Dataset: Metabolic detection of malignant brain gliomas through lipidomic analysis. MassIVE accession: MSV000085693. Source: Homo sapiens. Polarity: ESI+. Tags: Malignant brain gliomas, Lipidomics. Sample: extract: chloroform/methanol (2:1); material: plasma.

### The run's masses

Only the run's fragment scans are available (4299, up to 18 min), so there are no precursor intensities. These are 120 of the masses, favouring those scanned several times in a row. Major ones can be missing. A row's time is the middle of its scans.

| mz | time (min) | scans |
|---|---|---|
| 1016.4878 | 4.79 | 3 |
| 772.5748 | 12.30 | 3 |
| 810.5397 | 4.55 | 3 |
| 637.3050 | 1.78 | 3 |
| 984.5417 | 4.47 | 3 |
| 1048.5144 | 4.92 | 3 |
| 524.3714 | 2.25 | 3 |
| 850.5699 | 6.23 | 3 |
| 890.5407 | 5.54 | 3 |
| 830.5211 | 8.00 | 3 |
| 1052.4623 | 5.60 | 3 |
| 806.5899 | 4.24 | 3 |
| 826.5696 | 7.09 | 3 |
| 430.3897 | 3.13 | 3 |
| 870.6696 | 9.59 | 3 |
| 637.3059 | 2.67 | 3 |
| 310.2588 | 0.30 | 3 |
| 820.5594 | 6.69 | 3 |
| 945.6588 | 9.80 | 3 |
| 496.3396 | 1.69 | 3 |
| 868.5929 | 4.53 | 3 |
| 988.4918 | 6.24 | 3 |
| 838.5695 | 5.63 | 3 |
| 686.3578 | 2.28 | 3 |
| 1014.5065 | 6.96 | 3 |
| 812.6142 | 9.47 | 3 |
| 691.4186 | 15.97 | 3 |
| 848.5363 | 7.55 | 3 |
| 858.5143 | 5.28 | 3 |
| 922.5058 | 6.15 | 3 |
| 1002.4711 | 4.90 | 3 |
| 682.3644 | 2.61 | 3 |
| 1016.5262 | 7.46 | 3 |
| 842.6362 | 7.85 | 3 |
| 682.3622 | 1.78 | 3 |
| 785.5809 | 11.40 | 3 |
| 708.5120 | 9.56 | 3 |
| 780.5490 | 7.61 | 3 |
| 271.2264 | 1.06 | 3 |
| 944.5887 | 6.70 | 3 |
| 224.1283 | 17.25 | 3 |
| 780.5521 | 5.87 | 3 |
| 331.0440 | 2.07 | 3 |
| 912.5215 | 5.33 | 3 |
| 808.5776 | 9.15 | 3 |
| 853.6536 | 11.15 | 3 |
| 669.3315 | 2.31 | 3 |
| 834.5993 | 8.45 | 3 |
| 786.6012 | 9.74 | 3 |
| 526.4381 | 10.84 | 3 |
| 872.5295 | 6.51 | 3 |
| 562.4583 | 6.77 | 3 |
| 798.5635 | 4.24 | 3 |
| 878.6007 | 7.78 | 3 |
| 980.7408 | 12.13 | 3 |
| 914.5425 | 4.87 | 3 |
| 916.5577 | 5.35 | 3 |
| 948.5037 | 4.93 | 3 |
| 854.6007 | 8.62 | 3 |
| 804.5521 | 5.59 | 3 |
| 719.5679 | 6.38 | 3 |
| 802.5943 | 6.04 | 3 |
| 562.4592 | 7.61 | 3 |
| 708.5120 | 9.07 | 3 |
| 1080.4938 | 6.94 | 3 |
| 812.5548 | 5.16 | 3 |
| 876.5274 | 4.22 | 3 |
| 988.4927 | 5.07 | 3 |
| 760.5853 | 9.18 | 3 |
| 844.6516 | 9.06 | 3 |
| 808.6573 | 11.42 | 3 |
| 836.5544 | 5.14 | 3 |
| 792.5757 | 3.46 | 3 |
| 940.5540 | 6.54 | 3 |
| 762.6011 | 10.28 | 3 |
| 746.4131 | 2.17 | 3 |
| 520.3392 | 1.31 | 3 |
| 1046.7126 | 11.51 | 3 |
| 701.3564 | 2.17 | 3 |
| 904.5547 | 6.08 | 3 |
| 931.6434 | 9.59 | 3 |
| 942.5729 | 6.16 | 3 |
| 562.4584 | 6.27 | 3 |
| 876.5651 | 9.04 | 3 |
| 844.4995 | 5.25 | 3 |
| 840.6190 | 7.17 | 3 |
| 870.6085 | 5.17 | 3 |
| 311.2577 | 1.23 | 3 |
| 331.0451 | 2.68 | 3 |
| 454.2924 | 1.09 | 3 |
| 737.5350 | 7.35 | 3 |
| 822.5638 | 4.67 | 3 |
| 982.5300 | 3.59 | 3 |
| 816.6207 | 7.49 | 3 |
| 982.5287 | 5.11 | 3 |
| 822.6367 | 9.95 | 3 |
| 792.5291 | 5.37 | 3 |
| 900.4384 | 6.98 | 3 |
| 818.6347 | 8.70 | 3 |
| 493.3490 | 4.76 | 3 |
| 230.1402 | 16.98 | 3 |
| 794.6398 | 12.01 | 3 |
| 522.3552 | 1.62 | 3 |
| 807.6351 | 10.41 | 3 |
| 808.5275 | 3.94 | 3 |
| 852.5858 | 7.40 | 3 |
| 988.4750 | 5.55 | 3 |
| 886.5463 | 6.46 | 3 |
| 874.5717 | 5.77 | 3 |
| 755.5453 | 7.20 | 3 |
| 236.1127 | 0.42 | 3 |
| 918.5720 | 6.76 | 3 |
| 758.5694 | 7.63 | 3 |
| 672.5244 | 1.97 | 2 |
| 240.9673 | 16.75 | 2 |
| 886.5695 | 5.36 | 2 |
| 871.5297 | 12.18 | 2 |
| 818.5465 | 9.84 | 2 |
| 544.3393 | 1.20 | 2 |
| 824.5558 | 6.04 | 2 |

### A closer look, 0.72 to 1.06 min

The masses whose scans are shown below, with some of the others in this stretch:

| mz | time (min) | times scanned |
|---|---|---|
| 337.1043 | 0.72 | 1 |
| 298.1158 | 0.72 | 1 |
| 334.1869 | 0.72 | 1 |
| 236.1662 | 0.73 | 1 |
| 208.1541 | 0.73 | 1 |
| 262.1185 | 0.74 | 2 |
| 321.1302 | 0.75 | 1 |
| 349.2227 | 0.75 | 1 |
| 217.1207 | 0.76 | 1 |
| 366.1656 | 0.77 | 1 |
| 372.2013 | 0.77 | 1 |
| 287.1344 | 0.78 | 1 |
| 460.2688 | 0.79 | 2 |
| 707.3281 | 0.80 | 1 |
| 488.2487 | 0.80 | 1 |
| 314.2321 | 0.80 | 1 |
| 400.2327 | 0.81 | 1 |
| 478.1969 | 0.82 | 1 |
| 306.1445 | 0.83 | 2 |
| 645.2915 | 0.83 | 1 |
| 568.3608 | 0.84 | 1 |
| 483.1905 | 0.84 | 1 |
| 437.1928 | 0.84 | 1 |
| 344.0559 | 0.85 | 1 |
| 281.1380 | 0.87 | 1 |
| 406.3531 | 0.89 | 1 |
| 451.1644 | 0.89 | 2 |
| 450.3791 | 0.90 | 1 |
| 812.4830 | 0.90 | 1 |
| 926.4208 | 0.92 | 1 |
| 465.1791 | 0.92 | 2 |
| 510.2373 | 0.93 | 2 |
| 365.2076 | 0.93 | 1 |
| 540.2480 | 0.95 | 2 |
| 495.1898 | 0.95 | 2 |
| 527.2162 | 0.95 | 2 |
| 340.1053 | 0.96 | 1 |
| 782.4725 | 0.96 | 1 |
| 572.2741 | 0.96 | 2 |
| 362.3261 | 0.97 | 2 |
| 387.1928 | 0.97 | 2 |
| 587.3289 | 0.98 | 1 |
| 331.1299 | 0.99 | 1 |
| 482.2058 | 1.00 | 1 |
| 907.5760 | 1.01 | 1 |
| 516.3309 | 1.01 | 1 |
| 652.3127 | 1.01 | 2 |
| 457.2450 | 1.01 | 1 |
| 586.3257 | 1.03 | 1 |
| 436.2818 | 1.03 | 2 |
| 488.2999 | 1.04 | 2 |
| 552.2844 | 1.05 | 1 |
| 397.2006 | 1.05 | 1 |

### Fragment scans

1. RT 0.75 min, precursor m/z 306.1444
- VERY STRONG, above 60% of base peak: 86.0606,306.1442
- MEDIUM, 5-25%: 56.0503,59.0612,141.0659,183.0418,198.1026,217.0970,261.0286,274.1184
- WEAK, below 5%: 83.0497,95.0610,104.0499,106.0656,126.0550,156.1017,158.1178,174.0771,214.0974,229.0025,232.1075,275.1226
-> Ion formula probably C15H20N3O4+. Estimated probability 0.62.
Peak assignments: 56.0503 = C3H6N+ | 59.0612 = C2H7N2+ | 86.0606 = C4H8NO+ | 141.0659 = C6H9N2O2+ | 183.0418 = C7H7N2O4+ | 198.1026 = C12H12N3+ | 217.0970 = C12H13N2O2+ | 274.1184 = C14H16N3O3+ | 306.1442 = precursor

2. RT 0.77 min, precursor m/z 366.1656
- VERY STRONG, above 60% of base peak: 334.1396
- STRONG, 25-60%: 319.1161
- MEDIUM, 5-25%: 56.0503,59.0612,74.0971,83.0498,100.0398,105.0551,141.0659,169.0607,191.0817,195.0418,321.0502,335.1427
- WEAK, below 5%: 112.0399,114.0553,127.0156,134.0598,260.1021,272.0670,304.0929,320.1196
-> Mass differences fit CH4O to 334.1396. Small ions: 141.0659 C6H9N2O2+, 105.0551 C4H9O3+, 100.0398 C4H6NO2+, 74.0971 C4H12N+, 59.0612 C2H7N2+, 56.0503 C3H6N+. Tentative formulas, best first: C17H24N3O6+ 0.20.

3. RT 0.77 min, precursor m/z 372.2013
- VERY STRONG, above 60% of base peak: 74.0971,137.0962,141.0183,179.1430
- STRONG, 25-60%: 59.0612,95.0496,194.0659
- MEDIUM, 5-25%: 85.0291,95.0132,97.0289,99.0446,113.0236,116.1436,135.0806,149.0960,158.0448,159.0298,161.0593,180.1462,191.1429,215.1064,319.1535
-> Composition C18H30NO7+; not identified further. Estimated probability 0.99.
Peak assignments: 85.0291 = C4H5O2+ | 95.0132 = C5H3O2+ | 95.0496 = C6H7O+ | 97.0289 = C5H5O2+ | 99.0446 = C5H7O2+ | 113.0236 = C5H5O3+ | 135.0806 = C9H11O+ | 137.0962 = C9H13O+ | 141.0183 = C6H5O4+ | 149.0960 = C10H13O+ | 158.0448 = C6H8NO4+ | 159.0298 = C6H7O5+ | 161.0593 = C10H9O2+ | 179.1430 = C12H19O+ | 191.1429 = C13H19O+ | 194.0659 = C6H12NO6+ | 319.1535 = C18H23O5+

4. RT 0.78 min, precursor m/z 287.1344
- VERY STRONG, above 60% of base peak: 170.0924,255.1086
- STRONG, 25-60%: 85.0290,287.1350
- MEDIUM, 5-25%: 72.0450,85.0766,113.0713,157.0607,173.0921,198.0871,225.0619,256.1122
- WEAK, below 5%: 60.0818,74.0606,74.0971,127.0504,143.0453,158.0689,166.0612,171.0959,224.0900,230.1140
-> Mass differences fit CH4O to 255.1086. Small ions: 157.0607 C6H9N2O3+, 113.0713 C5H9N2O+, 85.0766 C4H9N2+, 85.0290 C4H5O2+, 72.0450 C3H6NO+. Often a marker: 85.0290 (the acylcarnitine marker); isomers are possible. Tentative formulas, best first: C11H19N4O5+ 0.31.

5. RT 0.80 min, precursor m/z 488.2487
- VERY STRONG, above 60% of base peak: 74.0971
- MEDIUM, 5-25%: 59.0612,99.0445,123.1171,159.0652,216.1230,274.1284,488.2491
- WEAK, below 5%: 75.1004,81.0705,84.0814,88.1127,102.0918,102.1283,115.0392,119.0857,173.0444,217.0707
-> Tentative formulas, best first: C23H38NO10+ 0.67. If C23H38NO10+: assigned product ions: 274.1284 C12H20NO6+, 216.1230 C10H18NO4+, 159.0652 C7H11O4+, 123.1171 C9H15+, 99.0445 C5H7O2+, 81.0705 C6H9+.

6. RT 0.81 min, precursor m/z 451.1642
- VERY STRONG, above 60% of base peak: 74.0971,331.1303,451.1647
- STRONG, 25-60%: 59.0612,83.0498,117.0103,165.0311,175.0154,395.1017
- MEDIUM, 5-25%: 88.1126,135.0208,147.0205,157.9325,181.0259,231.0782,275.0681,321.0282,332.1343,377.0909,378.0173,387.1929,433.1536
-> Mass differences fit H2O to 433.1536, C4H8 to 395.1017. Small ions: 88.1126 C5H14N+, 74.0971 C4H12N+, 59.0612 C2H7N2+. Tentative formulas, best first: C21H28N2O7P+ 0.19.

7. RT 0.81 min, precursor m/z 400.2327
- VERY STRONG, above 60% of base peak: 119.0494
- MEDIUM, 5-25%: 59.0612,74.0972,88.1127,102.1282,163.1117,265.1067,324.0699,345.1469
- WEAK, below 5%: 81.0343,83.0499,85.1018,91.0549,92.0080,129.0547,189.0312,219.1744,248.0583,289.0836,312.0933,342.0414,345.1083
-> Ion formula probably C20H34NO7+. Estimated probability 0.54.
Peak assignments: 81.0343 = C5H5O+ | 83.0499 = C5H7O+ | 85.1018 = C6H13+ | 91.0549 = C7H7+ | 119.0494 = C8H7O+ | 163.1117 = C11H15O+

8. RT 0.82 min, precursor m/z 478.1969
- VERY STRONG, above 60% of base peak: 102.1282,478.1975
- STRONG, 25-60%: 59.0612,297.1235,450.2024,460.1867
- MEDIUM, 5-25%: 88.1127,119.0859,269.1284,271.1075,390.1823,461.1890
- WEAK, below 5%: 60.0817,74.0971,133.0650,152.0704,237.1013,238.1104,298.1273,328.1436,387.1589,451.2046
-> Mass differences fit H2O to 460.1867, CO to 450.2024. Tentative formulas, best first: C26H28N3O6+ 0.71. If right, neutral C26H27N3O6, [M+H]+. If C26H28N3O6+: assigned ions: 460.1867 C26H26N3O5+, 450.2024 C25H28N3O5+, 390.1823 C23H24N3O3+, 297.1235 C17H17N2O3+, 271.1075 C15H15N2O3+, 269.1284 C16H17N2O2+, 152.0704 C8H10NO2+, 133.0650 C9H9O+, 119.0859 C9H11+, 102.1282 C6H16N+, 88.1127 C5H14N+, 74.0971 C4H12N+, 60.0817 C3H10N+, 59.0612 C2H7N2+.

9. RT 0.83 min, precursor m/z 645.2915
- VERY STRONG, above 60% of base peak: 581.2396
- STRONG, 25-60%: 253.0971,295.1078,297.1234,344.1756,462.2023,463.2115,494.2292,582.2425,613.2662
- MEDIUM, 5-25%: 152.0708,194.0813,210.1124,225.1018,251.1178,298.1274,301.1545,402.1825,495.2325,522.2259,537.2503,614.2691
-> Likely formula C35H40N4O8 ([M+H]+, ion C35H41N4O8+). Estimated probability 0.75.
Peak assignments: 152.0708 = C8H10NO2+ | 194.0813 = C10H12NO3+ | 210.1124 = C11H16NO3+ | 225.1018 = C14H13N2O+ | 251.1178 = C16H15N2O+ | 253.0971 = C15H13N2O2+ | 295.1078 = C17H15N2O3+ | 297.1234 = C17H17N2O3+ | 301.1545 = C17H21N2O3+ | 344.1756 = C22H22N3O+ | 402.1825 = C24H24N3O3+ | 462.2023 = C26H28N3O5+ | 494.2292 = C27H32N3O6+ | 581.2396 = C33H33N4O6+ | 613.2662 = C34H37N4O7+
Structure candidates for C35H40N4O8 [M+H]+, most likely first: 0.19 C=CC1=C(C)C(=C(OC)c2[nH]c(C(OC)c3[nH]c(C=C4NC(=O)C(C)=C4C=C)c(C)c3CCC(=O)O)c(CCC(=O)O)c2C)NC1=O | 0.81 none of these

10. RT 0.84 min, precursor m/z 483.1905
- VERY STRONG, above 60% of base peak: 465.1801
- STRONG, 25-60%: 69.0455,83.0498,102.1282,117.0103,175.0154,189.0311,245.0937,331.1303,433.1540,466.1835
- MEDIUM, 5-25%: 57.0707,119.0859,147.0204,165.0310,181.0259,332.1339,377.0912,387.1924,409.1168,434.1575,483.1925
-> Mass differences fit H2O to 465.1801. Small ions: 119.0859 C9H11+, 102.1282 C6H16N+, 69.0455 C3H5N2+, 57.0707 C4H9+.

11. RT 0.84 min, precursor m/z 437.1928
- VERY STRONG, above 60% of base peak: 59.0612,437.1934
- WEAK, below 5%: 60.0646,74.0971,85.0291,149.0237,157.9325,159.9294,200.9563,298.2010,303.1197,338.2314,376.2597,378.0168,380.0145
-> Ion formula probably C24H30NaO6+. This scan alone may not settle the call.

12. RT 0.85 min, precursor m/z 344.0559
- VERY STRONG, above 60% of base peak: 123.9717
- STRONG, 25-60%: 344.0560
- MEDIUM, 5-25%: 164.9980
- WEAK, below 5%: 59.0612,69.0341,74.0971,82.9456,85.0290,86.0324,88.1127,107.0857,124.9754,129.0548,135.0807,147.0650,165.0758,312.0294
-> Tentative formulas, best first: C14H16Cl2N3O3+ 0.13.

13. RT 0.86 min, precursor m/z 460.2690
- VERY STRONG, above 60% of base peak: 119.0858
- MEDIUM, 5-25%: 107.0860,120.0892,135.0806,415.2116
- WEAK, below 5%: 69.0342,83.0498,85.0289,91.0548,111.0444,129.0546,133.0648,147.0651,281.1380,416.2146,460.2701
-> Mass differences fit C2H7N to 415.2116. Tentative formulas, best first: C26H38NO6+ 0.59. If C26H38NO6+: fragment formulas: 415.2116 C24H31O6+, 281.1380 C15H21O5+, 135.0806 C9H11O+, 119.0858 C9H11+, 107.0860 C8H11+, 69.0342 C4H5O+. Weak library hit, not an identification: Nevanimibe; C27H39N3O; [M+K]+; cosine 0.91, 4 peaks.

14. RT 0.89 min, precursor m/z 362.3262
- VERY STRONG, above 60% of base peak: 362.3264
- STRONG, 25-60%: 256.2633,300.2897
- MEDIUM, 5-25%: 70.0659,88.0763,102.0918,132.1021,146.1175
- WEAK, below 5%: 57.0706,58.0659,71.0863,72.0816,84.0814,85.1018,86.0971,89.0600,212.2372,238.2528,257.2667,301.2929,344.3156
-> [M+H]+ of C20H43NO4; a weak lead is CCCCCCCCCCCCN(CCOCCO)CCOCCO or something close to it. Estimated probability 0.56. Likely class: Organonitrogen compounds.
Peak assignments: 57.0706 = C4H9+ | 70.0659 = C4H8N+ | 71.0863 = C5H11+ | 72.0816 = C4H10N+ | 84.0814 = C5H10N+ | 86.0971 = C5H12N+ | 88.0763 = C4H10NO+ | 102.0918 = C5H12NO+ | 132.1021 = C6H14NO2+ | 146.1175 = C7H16NO2+ | 212.2372 = C14H30N+ | 256.2633 = C16H34NO+ | 300.2897 = C18H38NO2+ | 344.3156 = C20H42NO3+ | 362.3264 = precursor

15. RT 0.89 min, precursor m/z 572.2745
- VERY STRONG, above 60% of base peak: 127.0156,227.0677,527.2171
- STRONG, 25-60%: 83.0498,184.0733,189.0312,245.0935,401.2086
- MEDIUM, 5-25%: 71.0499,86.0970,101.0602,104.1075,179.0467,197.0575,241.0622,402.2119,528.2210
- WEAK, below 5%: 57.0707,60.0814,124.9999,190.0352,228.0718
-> Mass differences fit C2H7N to 527.2171. Small ions: 104.1075 C5H14NO+, 86.0970 C5H12N+, 71.0499 C4H7O+. Often a marker: 104.1075 (choline); isomers are possible.

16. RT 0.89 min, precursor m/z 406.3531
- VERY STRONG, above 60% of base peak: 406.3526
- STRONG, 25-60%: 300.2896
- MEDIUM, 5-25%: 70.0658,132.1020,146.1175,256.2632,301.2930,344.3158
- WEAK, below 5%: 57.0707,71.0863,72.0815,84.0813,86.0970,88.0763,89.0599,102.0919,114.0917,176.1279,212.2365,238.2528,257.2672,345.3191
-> Composition C22H48NO5+; not identified further. Estimated probability 0.98. Likely class: Organonitrogen compounds.
Peak assignments: 57.0707 = C4H9+ | 70.0658 = C4H8N+ | 71.0863 = C5H11+ | 72.0815 = C4H10N+ | 84.0813 = C5H10N+ | 86.0970 = C5H12N+ | 88.0763 = C4H10NO+ | 102.0919 = C5H12NO+ | 114.0917 = C6H12NO+ | 132.1020 = C6H14NO2+ | 146.1175 = C7H16NO2+ | 176.1279 = C8H18NO3+ | 212.2365 = C14H30N+ | 256.2632 = C16H34NO+ | 300.2896 = C18H38NO2+ | 344.3158 = C20H42NO3+ | 406.3526 = precursor

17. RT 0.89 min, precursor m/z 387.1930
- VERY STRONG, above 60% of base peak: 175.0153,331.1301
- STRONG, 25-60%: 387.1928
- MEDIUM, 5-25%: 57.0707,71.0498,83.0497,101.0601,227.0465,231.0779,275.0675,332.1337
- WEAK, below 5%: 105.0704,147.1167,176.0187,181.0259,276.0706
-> Ion formula probably C21H27N2O5+. Estimated probability 0.75.
Peak assignments: 57.0707 = C4H9+ | 71.0498 = C4H7O+ | 83.0497 = C5H7O+ | 101.0601 = C5H9O2+ | 227.0465 = C12H7N2O3+ | 231.0779 = C12H11N2O3+ | 275.0675 = C13H11N2O5+ | 331.1301 = C17H19N2O5+ | 387.1928 = precursor

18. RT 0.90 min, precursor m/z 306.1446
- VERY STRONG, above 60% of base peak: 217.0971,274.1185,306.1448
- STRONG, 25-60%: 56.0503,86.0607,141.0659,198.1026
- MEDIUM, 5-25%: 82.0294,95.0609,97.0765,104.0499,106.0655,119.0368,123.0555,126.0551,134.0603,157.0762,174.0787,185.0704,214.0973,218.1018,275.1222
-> Ion formula probably C15H20N3O4+. Estimated probability 0.55.
Peak assignments: 56.0503 = C3H6N+ | 82.0294 = C4H4NO+ | 86.0607 = C4H8NO+ | 95.0609 = C5H7N2+ | 97.0765 = C5H9N2+ | 104.0499 = C7H6N+ | 106.0655 = C7H8N+ | 123.0555 = C6H7N2O+ | 126.0551 = C6H8NO2+ | 134.0603 = C8H8NO+ | 141.0659 = C6H9N2O2+ | 157.0762 = C10H9N2+ | 174.0787 = C10H10N2O+• | 185.0704 = C11H9N2O+ | 198.1026 = C12H12N3+ | 214.0973 = C12H12N3O+ | 217.0971 = C12H13N2O2+ | 274.1185 = C14H16N3O3+ | 306.1448 = precursor
Structure candidates for C15H19N3O4 [M+H]+, most likely first: 0.10 COC(=O)CNC(=O)N1CC2CC(C1)c1cccc(=O)n1C2 | 0.08 CC(NC(=O)N1CC2CC(C1)c1cccc(=O)n1C2)C(=O)O | 0.82 none of these

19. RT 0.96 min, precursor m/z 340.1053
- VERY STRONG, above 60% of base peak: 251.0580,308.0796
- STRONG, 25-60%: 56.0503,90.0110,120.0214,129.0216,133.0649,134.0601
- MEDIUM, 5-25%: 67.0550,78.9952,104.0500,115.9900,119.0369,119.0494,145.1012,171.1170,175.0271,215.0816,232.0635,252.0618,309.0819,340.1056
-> Mass differences fit CH4O to 308.0796. Small ions: 145.1012 C11H13+, 104.0500 C7H6N+, 67.0550 C5H7+, 56.0503 C3H6N+.

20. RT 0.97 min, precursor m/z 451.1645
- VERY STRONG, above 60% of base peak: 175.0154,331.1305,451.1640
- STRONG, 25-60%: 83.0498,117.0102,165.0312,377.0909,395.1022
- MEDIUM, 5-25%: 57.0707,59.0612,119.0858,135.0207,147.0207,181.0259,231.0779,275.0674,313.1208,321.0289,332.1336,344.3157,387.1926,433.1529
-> Ion formula probably C19H33O8P2+. Estimated probability 0.61.
Peak assignments: 57.0707 = C4H9+ | 83.0498 = C5H7O+ | 119.0858 = C9H11+ | 135.0207 = C4H8O3P+ | 147.0207 = C5H8O3P+ | 165.0312 = C5H10O4P+ | 175.0154 = C6H8O4P+ | 181.0259 = C5H10O5P+ | 231.0779 = C10H16O4P+ | 313.1208 = C15H22O5P+ | 321.0289 = C11H15O7P2+ | 377.0909 = C15H23O7P2+ | 395.1022 = C15H25O8P2+ | 433.1529 = C19H31O7P2+ | 451.1640 = precursor

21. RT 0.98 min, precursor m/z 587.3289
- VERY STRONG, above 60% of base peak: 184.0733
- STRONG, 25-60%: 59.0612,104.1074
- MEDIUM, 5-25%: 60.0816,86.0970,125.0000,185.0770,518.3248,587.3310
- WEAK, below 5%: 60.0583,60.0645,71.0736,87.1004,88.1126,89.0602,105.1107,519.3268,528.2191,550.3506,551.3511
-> Small ions: 104.1074 C5H14NO+, 86.0970 C5H12N+, 60.0816 C3H10N+, 59.0612 C2H7N2+. Often a marker: 104.1074 (choline); isomers are possible.

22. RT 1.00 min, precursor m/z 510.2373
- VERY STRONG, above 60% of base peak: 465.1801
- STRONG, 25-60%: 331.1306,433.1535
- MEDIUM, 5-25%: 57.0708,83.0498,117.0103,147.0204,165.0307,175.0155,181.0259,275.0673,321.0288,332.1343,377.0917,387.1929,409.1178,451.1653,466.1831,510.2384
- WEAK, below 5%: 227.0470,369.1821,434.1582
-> Mass differences fit C2H7N to 465.1801. Small ions: 57.0708 C4H9+.

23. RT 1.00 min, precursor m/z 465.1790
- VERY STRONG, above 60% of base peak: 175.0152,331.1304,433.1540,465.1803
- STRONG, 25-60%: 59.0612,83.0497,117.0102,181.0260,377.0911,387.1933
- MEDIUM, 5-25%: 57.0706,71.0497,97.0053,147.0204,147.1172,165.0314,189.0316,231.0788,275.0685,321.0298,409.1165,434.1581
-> Ion formula probably C20H35O8P2+. This ion alone may not settle the call. Estimated probability 0.70.
Peak assignments: 57.0706 = C4H9+ | 71.0497 = C4H7O+ | 83.0497 = C5H7O+ | 97.0053 = CH6O3P+ | 147.0204 = C5H8O3P+ | 147.1172 = C11H15+ | 165.0314 = C5H10O4P+ | 175.0152 = C6H8O4P+ | 181.0260 = C5H10O5P+ | 189.0316 = C7H10O4P+ | 231.0788 = C10H16O4P+ | 321.0298 = C11H15O7P2+ | 377.0911 = C15H23O7P2+ | 409.1165 = C16H27O8P2+ | 433.1540 = C19H31O7P2+ | 465.1803 = precursor

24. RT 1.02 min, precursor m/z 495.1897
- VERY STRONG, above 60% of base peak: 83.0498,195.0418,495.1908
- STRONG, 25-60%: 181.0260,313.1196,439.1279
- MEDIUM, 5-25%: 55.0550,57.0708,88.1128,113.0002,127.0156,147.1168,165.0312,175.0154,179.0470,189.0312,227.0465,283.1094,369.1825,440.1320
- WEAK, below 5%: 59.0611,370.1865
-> Mass differences fit C4H8 to 439.1279. Small ions: 147.1168 C11H15+, 88.1128 C5H14N+, 59.0611 C2H7N2+, 57.0708 C4H9+, 55.0550 C4H7+.

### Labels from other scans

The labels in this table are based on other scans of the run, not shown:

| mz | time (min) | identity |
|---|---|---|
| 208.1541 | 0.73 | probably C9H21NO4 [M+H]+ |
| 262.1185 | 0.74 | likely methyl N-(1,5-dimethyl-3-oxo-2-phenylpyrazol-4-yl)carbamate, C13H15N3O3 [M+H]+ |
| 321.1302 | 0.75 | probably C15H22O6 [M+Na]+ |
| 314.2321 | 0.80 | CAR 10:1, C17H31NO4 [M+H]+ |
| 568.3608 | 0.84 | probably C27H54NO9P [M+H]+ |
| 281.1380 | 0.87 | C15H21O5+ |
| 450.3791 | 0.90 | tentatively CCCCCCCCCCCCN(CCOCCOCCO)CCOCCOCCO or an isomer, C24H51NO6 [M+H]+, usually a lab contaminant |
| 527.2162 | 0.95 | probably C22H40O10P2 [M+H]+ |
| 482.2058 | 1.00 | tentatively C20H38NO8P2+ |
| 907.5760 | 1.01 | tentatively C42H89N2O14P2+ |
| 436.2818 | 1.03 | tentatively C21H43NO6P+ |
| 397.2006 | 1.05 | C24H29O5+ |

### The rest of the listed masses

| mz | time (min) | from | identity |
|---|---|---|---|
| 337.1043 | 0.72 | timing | probably [M+K]+ of the molecule that gives 321.1302 (C15H22O6) |
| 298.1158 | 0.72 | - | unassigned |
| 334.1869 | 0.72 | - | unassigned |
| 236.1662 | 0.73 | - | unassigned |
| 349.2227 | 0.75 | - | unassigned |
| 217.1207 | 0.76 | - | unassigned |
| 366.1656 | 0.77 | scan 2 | unassigned |
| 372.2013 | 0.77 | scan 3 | C18H30NO7+ |
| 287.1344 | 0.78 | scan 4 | unassigned |
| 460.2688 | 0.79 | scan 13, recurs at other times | unassigned (perhaps background, or a peak's tail) |
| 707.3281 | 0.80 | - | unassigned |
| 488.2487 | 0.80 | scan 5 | unassigned |
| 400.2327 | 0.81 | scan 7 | tentatively C20H34NO7+ |
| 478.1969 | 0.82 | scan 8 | unassigned |
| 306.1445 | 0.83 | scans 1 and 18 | tentatively C15H20N3O4+ |
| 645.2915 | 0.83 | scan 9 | probably C35H40N4O8 [M+H]+ |
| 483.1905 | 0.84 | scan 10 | unassigned |
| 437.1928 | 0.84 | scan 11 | tentatively C24H30NaO6+ |
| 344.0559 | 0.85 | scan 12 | unassigned |
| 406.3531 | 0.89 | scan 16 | C22H48NO5+ |
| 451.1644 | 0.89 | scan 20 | tentatively C19H33O8P2+ |
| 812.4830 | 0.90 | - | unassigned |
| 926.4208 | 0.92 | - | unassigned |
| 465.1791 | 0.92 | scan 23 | tentatively C20H35O8P2+ |
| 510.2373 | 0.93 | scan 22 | unassigned |
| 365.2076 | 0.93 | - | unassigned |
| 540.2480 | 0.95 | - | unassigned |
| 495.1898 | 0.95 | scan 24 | unassigned |
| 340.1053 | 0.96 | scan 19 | unassigned |
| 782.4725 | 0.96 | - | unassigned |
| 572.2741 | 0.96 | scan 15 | unassigned |
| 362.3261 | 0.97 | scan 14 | tentatively CCCCCCCCCCCCN(CCOCCO)CCOCCO or an isomer, C20H43NO4 [M+H]+, usually a lab contaminant |
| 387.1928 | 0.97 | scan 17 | tentatively C21H27N2O5+ |
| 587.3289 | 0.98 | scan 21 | unassigned |
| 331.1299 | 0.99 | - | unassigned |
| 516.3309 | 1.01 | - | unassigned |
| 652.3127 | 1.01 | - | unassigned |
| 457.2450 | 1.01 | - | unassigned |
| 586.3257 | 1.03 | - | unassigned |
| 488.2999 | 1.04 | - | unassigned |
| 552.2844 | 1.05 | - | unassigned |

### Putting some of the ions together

- At 0.75 min, 2 masses probably come from one molecule, C15H22O6: 321.1302 [M+Na]+ and 337.1043 [M+K]+.